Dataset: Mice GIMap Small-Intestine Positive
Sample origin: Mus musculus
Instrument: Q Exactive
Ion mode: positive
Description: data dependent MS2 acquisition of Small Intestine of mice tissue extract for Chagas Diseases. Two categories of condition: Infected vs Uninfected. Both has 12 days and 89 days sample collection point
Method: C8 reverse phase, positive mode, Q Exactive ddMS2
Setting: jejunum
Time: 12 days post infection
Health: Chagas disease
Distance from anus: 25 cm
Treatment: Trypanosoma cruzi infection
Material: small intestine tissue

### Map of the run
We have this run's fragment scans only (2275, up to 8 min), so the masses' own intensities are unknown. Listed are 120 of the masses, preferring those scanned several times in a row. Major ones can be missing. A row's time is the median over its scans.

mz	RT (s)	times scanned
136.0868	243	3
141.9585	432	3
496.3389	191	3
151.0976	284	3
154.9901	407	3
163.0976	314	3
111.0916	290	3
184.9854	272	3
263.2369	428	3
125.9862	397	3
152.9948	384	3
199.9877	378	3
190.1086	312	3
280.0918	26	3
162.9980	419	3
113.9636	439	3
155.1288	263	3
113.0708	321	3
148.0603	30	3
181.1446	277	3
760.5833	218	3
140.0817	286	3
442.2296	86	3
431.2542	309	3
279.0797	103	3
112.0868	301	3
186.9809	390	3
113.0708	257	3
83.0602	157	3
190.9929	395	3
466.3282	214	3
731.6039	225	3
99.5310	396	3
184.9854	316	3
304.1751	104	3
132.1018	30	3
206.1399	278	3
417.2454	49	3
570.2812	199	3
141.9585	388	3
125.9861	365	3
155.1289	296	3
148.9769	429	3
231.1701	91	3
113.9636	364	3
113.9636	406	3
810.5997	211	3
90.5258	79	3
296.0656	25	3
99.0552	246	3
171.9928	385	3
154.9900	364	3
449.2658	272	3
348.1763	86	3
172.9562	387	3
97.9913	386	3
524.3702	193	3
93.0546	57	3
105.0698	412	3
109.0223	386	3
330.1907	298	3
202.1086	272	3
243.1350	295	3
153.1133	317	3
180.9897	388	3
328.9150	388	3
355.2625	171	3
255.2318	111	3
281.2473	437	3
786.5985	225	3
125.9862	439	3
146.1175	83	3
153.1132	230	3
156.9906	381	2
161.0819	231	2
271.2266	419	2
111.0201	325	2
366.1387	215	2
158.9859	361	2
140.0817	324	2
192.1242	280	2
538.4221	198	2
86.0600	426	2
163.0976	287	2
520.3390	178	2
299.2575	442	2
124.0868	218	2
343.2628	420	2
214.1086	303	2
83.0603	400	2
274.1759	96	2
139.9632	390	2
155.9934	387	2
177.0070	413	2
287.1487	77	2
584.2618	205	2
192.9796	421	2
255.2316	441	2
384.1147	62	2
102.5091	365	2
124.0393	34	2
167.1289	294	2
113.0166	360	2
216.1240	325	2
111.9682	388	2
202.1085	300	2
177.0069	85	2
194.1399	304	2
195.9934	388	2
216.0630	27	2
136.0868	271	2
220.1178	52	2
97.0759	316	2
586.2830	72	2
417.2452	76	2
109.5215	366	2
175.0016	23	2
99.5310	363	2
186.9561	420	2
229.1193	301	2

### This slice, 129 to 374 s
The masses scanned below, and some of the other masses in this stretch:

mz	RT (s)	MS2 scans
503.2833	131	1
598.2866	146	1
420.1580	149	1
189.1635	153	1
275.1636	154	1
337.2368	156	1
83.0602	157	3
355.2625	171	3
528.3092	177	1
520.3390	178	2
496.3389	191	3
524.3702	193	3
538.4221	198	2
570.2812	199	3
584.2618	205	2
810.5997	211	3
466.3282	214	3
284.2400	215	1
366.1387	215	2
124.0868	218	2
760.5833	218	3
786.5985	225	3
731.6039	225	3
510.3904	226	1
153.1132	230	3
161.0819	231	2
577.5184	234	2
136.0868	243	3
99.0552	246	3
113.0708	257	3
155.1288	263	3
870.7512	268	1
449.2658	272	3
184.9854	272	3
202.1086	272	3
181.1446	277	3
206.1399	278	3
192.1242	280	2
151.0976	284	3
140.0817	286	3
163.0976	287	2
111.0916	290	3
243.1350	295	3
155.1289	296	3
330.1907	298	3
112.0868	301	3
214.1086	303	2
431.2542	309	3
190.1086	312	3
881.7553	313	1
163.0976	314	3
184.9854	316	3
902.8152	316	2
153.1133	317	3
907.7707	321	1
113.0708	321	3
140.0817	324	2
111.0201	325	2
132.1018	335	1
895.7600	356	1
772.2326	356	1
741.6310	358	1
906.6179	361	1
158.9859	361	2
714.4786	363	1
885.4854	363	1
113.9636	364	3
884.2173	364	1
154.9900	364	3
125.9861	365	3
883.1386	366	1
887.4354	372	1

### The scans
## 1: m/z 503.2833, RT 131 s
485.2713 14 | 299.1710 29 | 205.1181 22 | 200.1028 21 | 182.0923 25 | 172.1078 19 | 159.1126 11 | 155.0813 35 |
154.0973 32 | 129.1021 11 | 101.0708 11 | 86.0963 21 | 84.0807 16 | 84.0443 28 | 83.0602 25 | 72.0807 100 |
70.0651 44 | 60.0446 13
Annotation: Ion C21H39N6O8+, likely [M+H]+ of C21H38N6O8; structure open. Class: Carboxylic acids and derivatives.
Peaks: 60.0446 C2H6NO+; 70.0651 C4H8N+; 72.0807 C4H10N+; 83.0602 C4H7N2+; 84.0443 C4H6NO+; 84.0807 C5H10N+; 86.0963 C5H12N+; 101.0708 C4H9N2O+; 129.1021 C6H13N2O+; 154.0973 C7H12N3O+; 155.0813 C7H11N2O2+; 159.1126 C7H15N2O2+; 172.1078 C7H14N3O2+; 182.0923 C8H12N3O2+; 200.1028 C8H14N3O3+; 205.1181 C8H17N2O4+; 485.2713 C21H37N6O7+
Ranked candidates for C21H38N6O8 [M+H]+: CC(NC(=O)C(N)CCC(N)=O)C(=O)NC(C(=O)NC(CO)C(=O)NC(C(=O)O)C(C)C)C(C)C (in silico) (0.22); not listed (0.78)

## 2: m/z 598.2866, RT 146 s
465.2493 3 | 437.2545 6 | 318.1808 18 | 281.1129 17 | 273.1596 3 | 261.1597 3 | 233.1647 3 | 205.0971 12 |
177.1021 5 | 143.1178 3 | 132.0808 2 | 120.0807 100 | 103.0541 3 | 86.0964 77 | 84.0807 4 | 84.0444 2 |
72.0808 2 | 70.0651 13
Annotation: Ion C30H40N5O8+, likely [M+H]+ of C30H39N5O8; structure open. Class: Polypeptides.
Peaks: 70.0651 C4H8N+; 86.0964 C5H12N+; 120.0807 C8H10N+; 177.1021 C10H13N2O+; 205.0971 C11H13N2O2+; 281.1129 C13H17N2O5+; 318.1808 C17H24N3O3+
Ranked candidates for C30H39N5O8 [M+H]+: CC(C)CC(NC(=O)CNC(=O)C(N)Cc1ccccc1)C(=O)NC(Cc1ccccc1)C(=O)NC(CC(=O)O)C(=O)O (in silico) (0.17); not listed (0.83)

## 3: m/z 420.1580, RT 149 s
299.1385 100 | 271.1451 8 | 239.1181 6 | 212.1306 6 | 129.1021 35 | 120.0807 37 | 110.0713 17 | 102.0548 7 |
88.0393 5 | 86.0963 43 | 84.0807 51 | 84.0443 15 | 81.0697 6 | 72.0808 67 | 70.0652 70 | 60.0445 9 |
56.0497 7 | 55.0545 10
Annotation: Candidate ion formulas, none certain: C20H26N3O5S+, score 0.76. The first would be C20H25N3O5S as [M+H]+. If C20H26N3O5S+: assigned ions: 299.1385 C17H19N2O3+, 239.1181 C15H15N2O+, 129.1021 C6H13N2O+, 120.0807 C8H10N+, 110.0713 C5H8N3+, 102.0548 C4H8NO2+, 88.0393 C3H6NO2+, 86.0963 C5H12N+, 84.0807 C5H10N+, 84.0443 C4H6NO+, 81.0697 C6H9+, 72.0808 C4H10N+, 70.0652 C4H8N+, 60.0445 C2H6NO+, 56.0497 C3H6N+, 55.0545 C4H7+.

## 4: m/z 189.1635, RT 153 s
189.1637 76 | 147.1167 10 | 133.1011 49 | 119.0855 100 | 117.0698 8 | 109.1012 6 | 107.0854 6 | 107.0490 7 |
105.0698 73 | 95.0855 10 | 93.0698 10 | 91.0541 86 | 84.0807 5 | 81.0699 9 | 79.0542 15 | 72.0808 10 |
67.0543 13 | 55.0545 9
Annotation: Composition C14H21+; not identified further.
Peaks: 55.0545 C4H7+; 67.0543 C5H7+; 79.0542 C6H7+; 81.0699 C6H9+; 91.0541 C7H7+; 93.0698 C7H9+; 95.0855 C7H11+; 105.0698 C8H9+; 107.0854 C8H11+; 109.1012 C8H13+; 117.0698 C9H9+; 119.0855 C9H11+; 133.1011 C10H13+; 147.1167 C11H15+; 189.1637 precursor

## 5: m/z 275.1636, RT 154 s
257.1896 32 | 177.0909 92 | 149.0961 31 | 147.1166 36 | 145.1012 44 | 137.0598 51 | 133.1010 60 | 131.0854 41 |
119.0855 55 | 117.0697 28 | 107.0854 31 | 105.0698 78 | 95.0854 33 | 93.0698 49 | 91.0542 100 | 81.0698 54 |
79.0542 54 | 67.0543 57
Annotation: Low-mass fragments fit 149.0961 C10H13O+, 147.1166 C11H15+, 145.1012 C11H13+, 133.1010 C10H13+, 131.0854 C10H11+, 119.0855 C9H11+, 117.0697 C9H9+, 107.0854 C8H11+, 105.0698 C8H9+, 95.0854 C7H11+, 93.0698 C7H9+, 91.0542 C7H7+, 81.0698 C6H9+, 79.0542 C6H7+, 67.0543 C5H7+.

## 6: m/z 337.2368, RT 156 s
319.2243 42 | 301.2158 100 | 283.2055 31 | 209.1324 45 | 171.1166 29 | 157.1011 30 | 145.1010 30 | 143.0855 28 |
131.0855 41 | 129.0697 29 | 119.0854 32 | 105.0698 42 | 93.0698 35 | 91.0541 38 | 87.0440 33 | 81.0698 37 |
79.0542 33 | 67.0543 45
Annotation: C20H32O4, seen as [M+H]+. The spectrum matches PGB1, CCCCCC(O)C=CC1=C(CCCCCCC(=O)O)C(=O)CC1 (MSI level 2). Isomers are not excluded.
Peaks: 67.0543 C5H7+; 79.0542 C6H7+; 81.0698 C6H9+; 87.0440 C4H7O2+ (piece *CCCC(=O)O); 91.0541 C7H7+; 93.0698 C7H9+; 105.0698 C8H9+; 119.0854 C9H11+; 129.0697 C10H9+; 131.0855 C10H11+; 143.0855 C11H11+; 145.1010 C11H13+; 157.1011 C12H13+; 171.1166 C13H15+; 283.2055 C20H27O+; 301.2158 C20H29O2+

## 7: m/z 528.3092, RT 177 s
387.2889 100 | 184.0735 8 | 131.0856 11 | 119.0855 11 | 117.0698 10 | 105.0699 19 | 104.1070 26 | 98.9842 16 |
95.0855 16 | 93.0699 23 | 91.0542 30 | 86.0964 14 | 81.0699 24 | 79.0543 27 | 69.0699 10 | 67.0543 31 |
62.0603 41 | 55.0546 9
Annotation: Composition C27H47NO7P+; not identified further. Class: Glycerophospholipids.
Peaks: 55.0546 C4H7+; 62.0603 C2H8NO+; 67.0543 C5H7+; 69.0699 C5H9+; 79.0543 C6H7+; 81.0699 C6H9+; 86.0964 C5H12N+; 91.0542 C7H7+; 93.0699 C7H9+; 95.0855 C7H11+; 98.9842 H4O4P+; 104.1070 C5H14NO+; 105.0699 C8H9+; 117.0698 C9H9+; 119.0855 C9H11+; 131.0856 C10H11+; 184.0735 C5H15NO4P+; 387.2889 C25H39O3+

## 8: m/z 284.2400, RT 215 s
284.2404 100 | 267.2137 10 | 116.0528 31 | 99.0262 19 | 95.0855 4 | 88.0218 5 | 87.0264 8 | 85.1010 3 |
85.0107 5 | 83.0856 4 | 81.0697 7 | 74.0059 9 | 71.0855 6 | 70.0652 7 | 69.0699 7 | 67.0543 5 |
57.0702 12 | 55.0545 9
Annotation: Formula only (level 4): C17H33NS, [M+H]+.
Peaks: 55.0545 C4H7+; 57.0702 C4H9+; 67.0543 C5H7+; 69.0699 C5H9+; 70.0652 C4H8N+; 71.0855 C5H11+; 74.0059 C2H4NS+; 81.0697 C6H9+; 83.0856 C6H11+; 85.0107 C4H5S+; 85.1010 C6H13+; 87.0264 C4H7S+; 88.0218 C3H6NS+; 95.0855 C7H11+; 99.0262 C5H7S+; 116.0528 C5H10NS+; 267.2137 C17H31S+; 284.2404 precursor

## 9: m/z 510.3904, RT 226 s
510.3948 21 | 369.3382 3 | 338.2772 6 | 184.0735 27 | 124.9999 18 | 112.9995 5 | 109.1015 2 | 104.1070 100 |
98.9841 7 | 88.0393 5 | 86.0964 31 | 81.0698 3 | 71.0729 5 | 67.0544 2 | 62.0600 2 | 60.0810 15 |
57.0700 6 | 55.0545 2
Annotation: Ion C26H57NO6P+, likely [M+H]+ of C26H56NO6P; structure open. Class: Glycerophospholipids.
Peaks: 57.0700 C4H9+; 60.0810 C3H10N+; 86.0964 C5H12N+; 88.0393 C3H6NO2+; 98.9841 H4O4P+; 104.1070 C5H14NO+; 112.9995 CH6O4P+; 124.9999 C2H6O4P+; 184.0735 C5H15NO4P+; 510.3948 precursor

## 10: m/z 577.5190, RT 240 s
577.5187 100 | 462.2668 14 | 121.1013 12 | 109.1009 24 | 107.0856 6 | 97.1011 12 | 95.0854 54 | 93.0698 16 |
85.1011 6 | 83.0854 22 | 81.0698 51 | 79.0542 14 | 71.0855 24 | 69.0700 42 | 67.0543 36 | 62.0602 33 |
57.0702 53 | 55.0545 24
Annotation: Composition C37H69O4+; not identified further.
Peaks: 55.0545 C4H7+; 57.0702 C4H9+; 67.0543 C5H7+; 69.0700 C5H9+; 71.0855 C5H11+; 79.0542 C6H7+; 81.0698 C6H9+; 83.0854 C6H11+; 85.1011 C6H13+; 93.0698 C7H9+; 95.0854 C7H11+; 97.1011 C7H13+; 107.0856 C8H11+; 109.1009 C8H13+; 121.1013 C9H13+; 577.5187 precursor

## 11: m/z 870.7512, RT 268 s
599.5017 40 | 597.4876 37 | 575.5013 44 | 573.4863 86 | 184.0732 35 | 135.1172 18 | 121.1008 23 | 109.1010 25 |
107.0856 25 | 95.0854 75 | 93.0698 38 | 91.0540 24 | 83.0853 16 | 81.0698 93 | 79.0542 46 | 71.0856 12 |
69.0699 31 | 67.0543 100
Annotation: Precursor ion composition C55H100NO6+; no structure assigned.
Peaks: 67.0543 C5H7+; 69.0699 C5H9+; 71.0856 C5H11+; 79.0542 C6H7+; 81.0698 C6H9+; 83.0853 C6H11+; 91.0540 C7H7+; 93.0698 C7H9+; 95.0854 C7H11+; 107.0856 C8H11+; 109.1010 C8H13+; 121.1008 C9H13+; 135.1172 C10H15+; 573.4863 C37H65O4+; 575.5013 C37H67O4+; 597.4876 C39H65O4+; 599.5017 C39H67O4+

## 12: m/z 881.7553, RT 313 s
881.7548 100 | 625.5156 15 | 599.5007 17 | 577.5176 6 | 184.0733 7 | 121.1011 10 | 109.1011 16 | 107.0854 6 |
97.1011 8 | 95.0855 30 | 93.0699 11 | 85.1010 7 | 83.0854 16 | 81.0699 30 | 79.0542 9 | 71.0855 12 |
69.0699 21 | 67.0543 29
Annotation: Ion C55H102NaO6+, likely [M+Na]+ of C55H102O6; structure open. Class: Glycerolipids.
Peaks: 67.0543 C5H7+; 69.0699 C5H9+; 71.0855 C5H11+; 79.0542 C6H7+; 81.0699 C6H9+; 83.0854 C6H11+; 85.1010 C6H13+; 93.0699 C7H9+; 95.0855 C7H11+; 97.1011 C7H13+; 107.0854 C8H11+; 109.1011 C8H13+; 121.1011 C9H13+; 625.5156 C39H70NaO4+; 881.7548 precursor

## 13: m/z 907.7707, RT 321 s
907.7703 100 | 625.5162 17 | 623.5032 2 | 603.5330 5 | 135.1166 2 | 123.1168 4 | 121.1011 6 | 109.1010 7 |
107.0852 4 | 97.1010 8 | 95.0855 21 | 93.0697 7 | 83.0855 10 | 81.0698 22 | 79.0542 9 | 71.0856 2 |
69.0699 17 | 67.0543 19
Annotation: Best ion formula, uncertain: C57H104NaO6+.
Peaks: 67.0543 C5H7+; 69.0699 C5H9+; 71.0856 C5H11+; 79.0542 C6H7+; 81.0698 C6H9+; 83.0855 C6H11+; 93.0697 C7H9+; 95.0855 C7H11+; 97.1010 C7H13+; 107.0852 C8H11+; 109.1010 C8H13+; 121.1011 C9H13+; 123.1168 C9H15+; 135.1166 C10H15+; 623.5032 C39H68NaO4+; 907.7703 precursor

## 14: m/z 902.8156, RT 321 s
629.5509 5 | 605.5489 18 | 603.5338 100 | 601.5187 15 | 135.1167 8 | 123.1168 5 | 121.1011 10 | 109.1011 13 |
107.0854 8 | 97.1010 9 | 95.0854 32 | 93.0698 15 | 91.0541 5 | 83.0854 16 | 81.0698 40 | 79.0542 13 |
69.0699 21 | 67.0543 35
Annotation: [M+NH4]+ of TG 54:3, C57H104O6 (rule-based lipid annotation). Sum composition; the individual chains are not resolved.
Peaks: 67.0543 C5H7+; 69.0699 C5H9+; 79.0542 C6H7+; 81.0698 C6H9+; 83.0854 C6H11+; 91.0541 C7H7+; 93.0698 C7H9+; 95.0854 C7H11+; 97.1010 C7H13+; 107.0854 C8H11+; 109.1011 C8H13+; 121.1011 C9H13+; 123.1168 C9H15+; 135.1167 C10H15+; 601.5187 C39H69O4+; 603.5338 C39H71O4+; 605.5489 C39H73O4+; 629.5509 C41H73O4+

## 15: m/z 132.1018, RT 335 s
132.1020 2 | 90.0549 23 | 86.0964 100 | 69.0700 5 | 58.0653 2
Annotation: Tentatively Leucine, CC(C)CC(N)C(=O)O or a related isomer (C6H13NO2, [M+H]+). Class: Carboxylic acids and derivatives.
Peaks: 69.0700 C5H9+; 86.0964 C5H12N+; 90.0549 C3H8NO2+; 132.1020 precursor

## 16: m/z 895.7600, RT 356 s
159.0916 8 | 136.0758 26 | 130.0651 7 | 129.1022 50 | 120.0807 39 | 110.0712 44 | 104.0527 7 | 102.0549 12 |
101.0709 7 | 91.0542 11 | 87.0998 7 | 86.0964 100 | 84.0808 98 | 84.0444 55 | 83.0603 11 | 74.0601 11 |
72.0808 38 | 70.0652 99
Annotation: Low-mass fragments fit 159.0916 C10H11N2+, 136.0758 C8H10NO+, 130.0651 C9H8N+, 129.1022 C6H13N2O+, 120.0807 C8H10N+, 110.0712 C5H8N3+, 102.0549 C4H8NO2+, 101.0709 C4H9N2O+, 91.0542 C7H7+, 86.0964 C5H12N+, 84.0808 C5H10N+, 84.0444 C4H6NO+, 83.0603 C4H7N2+, 74.0601 C3H8NO+, 72.0808 C4H10N+, 70.0652 C4H8N+.

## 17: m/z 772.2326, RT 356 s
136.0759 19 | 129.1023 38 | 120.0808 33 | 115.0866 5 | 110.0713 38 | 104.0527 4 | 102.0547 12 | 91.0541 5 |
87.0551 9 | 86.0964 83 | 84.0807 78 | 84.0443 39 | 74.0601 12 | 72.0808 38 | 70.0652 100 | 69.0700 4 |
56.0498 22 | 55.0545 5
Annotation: Low-mass fragments fit 136.0759 C8H10NO+, 129.1023 C6H13N2O+, 120.0808 C8H10N+, 110.0713 C5H8N3+, 102.0547 C4H8NO2+, 91.0541 C7H7+, 87.0551 C3H7N2O+, 86.0964 C5H12N+, 84.0807 C5H10N+, 84.0443 C4H6NO+, 74.0601 C3H8NO+, 72.0808 C4H10N+, 70.0652 C4H8N+, 56.0498 C3H6N+, 55.0545 C4H7+.

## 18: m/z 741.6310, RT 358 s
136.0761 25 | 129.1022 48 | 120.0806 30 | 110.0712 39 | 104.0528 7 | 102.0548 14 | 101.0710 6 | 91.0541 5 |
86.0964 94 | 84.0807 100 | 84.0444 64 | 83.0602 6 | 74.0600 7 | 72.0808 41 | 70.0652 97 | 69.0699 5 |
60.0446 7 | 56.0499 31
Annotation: Low-mass fragments fit 136.0761 C8H10NO+, 129.1022 C6H13N2O+, 120.0806 C8H10N+, 110.0712 C5H8N3+, 102.0548 C4H8NO2+, 101.0710 C4H9N2O+, 91.0541 C7H7+, 86.0964 C5H12N+, 84.0807 C5H10N+, 84.0444 C4H6NO+, 83.0602 C4H7N2+, 74.0600 C3H8NO+, 72.0808 C4H10N+, 70.0652 C4H8N+, 69.0699 C5H9+, 60.0446 C2H6NO+, 56.0499 C3H6N+.

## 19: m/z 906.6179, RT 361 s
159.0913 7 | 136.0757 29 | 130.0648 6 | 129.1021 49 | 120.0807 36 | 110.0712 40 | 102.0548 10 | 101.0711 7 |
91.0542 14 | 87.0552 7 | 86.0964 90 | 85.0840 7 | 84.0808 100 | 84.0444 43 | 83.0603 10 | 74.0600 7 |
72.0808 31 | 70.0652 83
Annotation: Low-mass fragments fit 159.0913 C10H11N2+, 136.0757 C8H10NO+, 130.0648 C9H8N+, 129.1021 C6H13N2O+, 120.0807 C8H10N+, 110.0712 C5H8N3+, 102.0548 C4H8NO2+, 101.0711 C4H9N2O+, 91.0542 C7H7+, 87.0552 C3H7N2O+, 86.0964 C5H12N+, 84.0808 C5H10N+, 84.0444 C4H6NO+, 83.0603 C4H7N2+, 74.0600 C3H8NO+, 72.0808 C4H10N+, 70.0652 C4H8N+.

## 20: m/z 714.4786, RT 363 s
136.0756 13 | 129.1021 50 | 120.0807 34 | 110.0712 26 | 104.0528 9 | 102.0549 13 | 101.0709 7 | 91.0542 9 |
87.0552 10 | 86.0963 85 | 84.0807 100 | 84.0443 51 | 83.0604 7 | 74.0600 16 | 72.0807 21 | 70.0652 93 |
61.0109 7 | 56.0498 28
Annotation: Low-mass fragments fit 136.0756 C8H10NO+, 129.1021 C6H13N2O+, 120.0807 C8H10N+, 110.0712 C5H8N3+, 102.0549 C4H8NO2+, 101.0709 C4H9N2O+, 91.0542 C7H7+, 87.0552 C3H7N2O+, 86.0963 C5H12N+, 84.0807 C5H10N+, 84.0443 C4H6NO+, 83.0604 C4H7N2+, 74.0600 C3H8NO+, 72.0807 C4H10N+, 70.0652 C4H8N+, 56.0498 C3H6N+. Candidate ion formulas, none certain: C39H64N5O7+, score 0.11.

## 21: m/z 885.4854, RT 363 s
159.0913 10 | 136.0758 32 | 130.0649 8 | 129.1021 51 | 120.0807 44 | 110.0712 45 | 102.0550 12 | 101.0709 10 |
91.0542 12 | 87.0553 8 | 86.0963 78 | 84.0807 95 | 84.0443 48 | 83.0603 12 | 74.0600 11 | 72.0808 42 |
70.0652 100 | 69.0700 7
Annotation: Low-mass fragments fit 159.0913 C10H11N2+, 136.0758 C8H10NO+, 130.0649 C9H8N+, 129.1021 C6H13N2O+, 120.0807 C8H10N+, 110.0712 C5H8N3+, 102.0550 C4H8NO2+, 101.0709 C4H9N2O+, 91.0542 C7H7+, 87.0553 C3H7N2O+, 86.0963 C5H12N+, 84.0807 C5H10N+, 84.0443 C4H6NO+, 83.0603 C4H7N2+, 74.0600 C3H8NO+, 72.0808 C4H10N+, 70.0652 C4H8N+, 69.0700 C5H9+.

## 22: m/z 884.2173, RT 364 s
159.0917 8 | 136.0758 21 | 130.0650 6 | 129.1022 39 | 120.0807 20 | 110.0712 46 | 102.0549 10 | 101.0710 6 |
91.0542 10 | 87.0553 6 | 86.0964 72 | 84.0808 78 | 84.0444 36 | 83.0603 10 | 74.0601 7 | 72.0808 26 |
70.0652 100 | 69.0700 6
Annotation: Low-mass fragments fit 159.0917 C10H11N2+, 136.0758 C8H10NO+, 130.0650 C9H8N+, 129.1022 C6H13N2O+, 120.0807 C8H10N+, 110.0712 C5H8N3+, 102.0549 C4H8NO2+, 101.0710 C4H9N2O+, 91.0542 C7H7+, 87.0553 C3H7N2O+, 86.0964 C5H12N+, 84.0808 C5H10N+, 84.0444 C4H6NO+, 83.0603 C4H7N2+, 74.0601 C3H8NO+, 72.0808 C4H10N+, 70.0652 C4H8N+, 69.0700 C5H9+.

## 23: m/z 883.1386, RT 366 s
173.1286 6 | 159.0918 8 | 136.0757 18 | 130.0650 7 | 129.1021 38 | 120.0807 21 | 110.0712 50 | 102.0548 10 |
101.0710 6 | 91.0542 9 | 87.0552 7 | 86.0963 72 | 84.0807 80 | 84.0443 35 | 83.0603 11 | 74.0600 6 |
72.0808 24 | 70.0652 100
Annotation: Low-mass fragments fit 173.1286 C8H17N2O2+, 159.0918 C10H11N2+, 136.0757 C8H10NO+, 130.0650 C9H8N+, 129.1021 C6H13N2O+, 120.0807 C8H10N+, 110.0712 C5H8N3+, 102.0548 C4H8NO2+, 101.0710 C4H9N2O+, 91.0542 C7H7+, 87.0552 C3H7N2O+, 86.0963 C5H12N+, 84.0807 C5H10N+, 84.0443 C4H6NO+, 83.0603 C4H7N2+, 74.0600 C3H8NO+, 72.0808 C4H10N+, 70.0652 C4H8N+.

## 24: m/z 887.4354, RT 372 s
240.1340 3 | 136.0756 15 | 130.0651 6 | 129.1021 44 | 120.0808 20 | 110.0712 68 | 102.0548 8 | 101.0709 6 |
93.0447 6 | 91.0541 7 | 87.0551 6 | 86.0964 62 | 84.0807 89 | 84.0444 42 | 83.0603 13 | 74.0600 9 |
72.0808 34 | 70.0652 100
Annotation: Low-mass fragments fit 136.0756 C8H10NO+, 130.0651 C9H8N+, 129.1021 C6H13N2O+, 120.0808 C8H10N+, 110.0712 C5H8N3+, 102.0548 C4H8NO2+, 101.0709 C4H9N2O+, 93.0447 C5H5N2+, 91.0541 C7H7+, 87.0551 C3H7N2O+, 86.0964 C5H12N+, 84.0807 C5H10N+, 84.0444 C4H6NO+, 83.0603 C4H7N2+, 74.0600 C3H8NO+, 72.0808 C4H10N+, 70.0652 C4H8N+.

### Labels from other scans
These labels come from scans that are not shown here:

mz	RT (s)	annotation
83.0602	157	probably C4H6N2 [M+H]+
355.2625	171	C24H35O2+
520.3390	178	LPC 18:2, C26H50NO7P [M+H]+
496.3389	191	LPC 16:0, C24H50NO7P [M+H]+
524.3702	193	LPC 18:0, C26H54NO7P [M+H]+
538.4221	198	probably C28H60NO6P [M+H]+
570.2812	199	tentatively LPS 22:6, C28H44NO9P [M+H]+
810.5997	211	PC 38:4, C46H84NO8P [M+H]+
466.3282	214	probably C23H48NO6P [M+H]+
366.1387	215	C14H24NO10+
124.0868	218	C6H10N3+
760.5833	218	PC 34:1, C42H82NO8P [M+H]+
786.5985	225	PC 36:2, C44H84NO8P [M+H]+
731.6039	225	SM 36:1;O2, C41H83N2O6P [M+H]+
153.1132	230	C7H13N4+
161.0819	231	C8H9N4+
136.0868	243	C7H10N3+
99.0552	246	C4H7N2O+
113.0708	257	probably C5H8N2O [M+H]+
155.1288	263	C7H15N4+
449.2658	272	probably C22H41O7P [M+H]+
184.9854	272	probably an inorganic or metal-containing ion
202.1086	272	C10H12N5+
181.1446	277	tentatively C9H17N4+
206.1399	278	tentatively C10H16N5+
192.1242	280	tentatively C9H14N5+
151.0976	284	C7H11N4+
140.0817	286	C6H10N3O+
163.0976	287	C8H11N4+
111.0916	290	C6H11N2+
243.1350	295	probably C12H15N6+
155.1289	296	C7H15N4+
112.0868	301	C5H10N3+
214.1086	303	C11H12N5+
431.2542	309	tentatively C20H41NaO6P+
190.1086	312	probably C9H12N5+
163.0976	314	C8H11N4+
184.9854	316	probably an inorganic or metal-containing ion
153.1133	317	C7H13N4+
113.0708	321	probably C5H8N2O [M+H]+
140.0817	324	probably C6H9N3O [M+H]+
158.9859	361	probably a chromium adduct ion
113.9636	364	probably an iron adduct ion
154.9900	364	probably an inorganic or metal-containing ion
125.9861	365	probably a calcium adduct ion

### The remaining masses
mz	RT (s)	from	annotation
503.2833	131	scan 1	probably C21H38N6O8 [M+H]+
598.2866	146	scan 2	probably C30H39N5O8 [M+H]+
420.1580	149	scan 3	unknown
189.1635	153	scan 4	C14H21+
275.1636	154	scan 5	unknown
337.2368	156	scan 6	putatively PGB1, C20H32O4 [M+H]+
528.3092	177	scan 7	C27H47NO7P+
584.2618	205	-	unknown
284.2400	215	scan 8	probably C17H33NS [M+H]+
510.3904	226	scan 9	probably C26H56NO6P [M+H]+
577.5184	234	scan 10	C37H69O4+
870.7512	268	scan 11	C55H100NO6+
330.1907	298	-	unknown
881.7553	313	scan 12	probably C55H102O6 [M+Na]+
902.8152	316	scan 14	TG 54:3, C57H104O6 [M+NH4]+
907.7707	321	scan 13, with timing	probably [M+Na]+ of the molecule that gives 902.8152 (TG 54:3)
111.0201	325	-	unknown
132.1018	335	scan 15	tentatively Leucine or an isomer, C6H13NO2 [M+H]+
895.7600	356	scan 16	unknown
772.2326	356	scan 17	unknown
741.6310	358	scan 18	unknown
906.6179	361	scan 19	unknown
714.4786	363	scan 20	unknown
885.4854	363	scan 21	unknown
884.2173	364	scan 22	unknown
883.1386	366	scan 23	unknown
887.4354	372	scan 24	unknown

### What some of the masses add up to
- At 316 s, 2 masses probably come from one molecule, TG 54:3 (C57H104O6): 902.8152 [M+NH4]+ and 907.7707 [M+Na]+.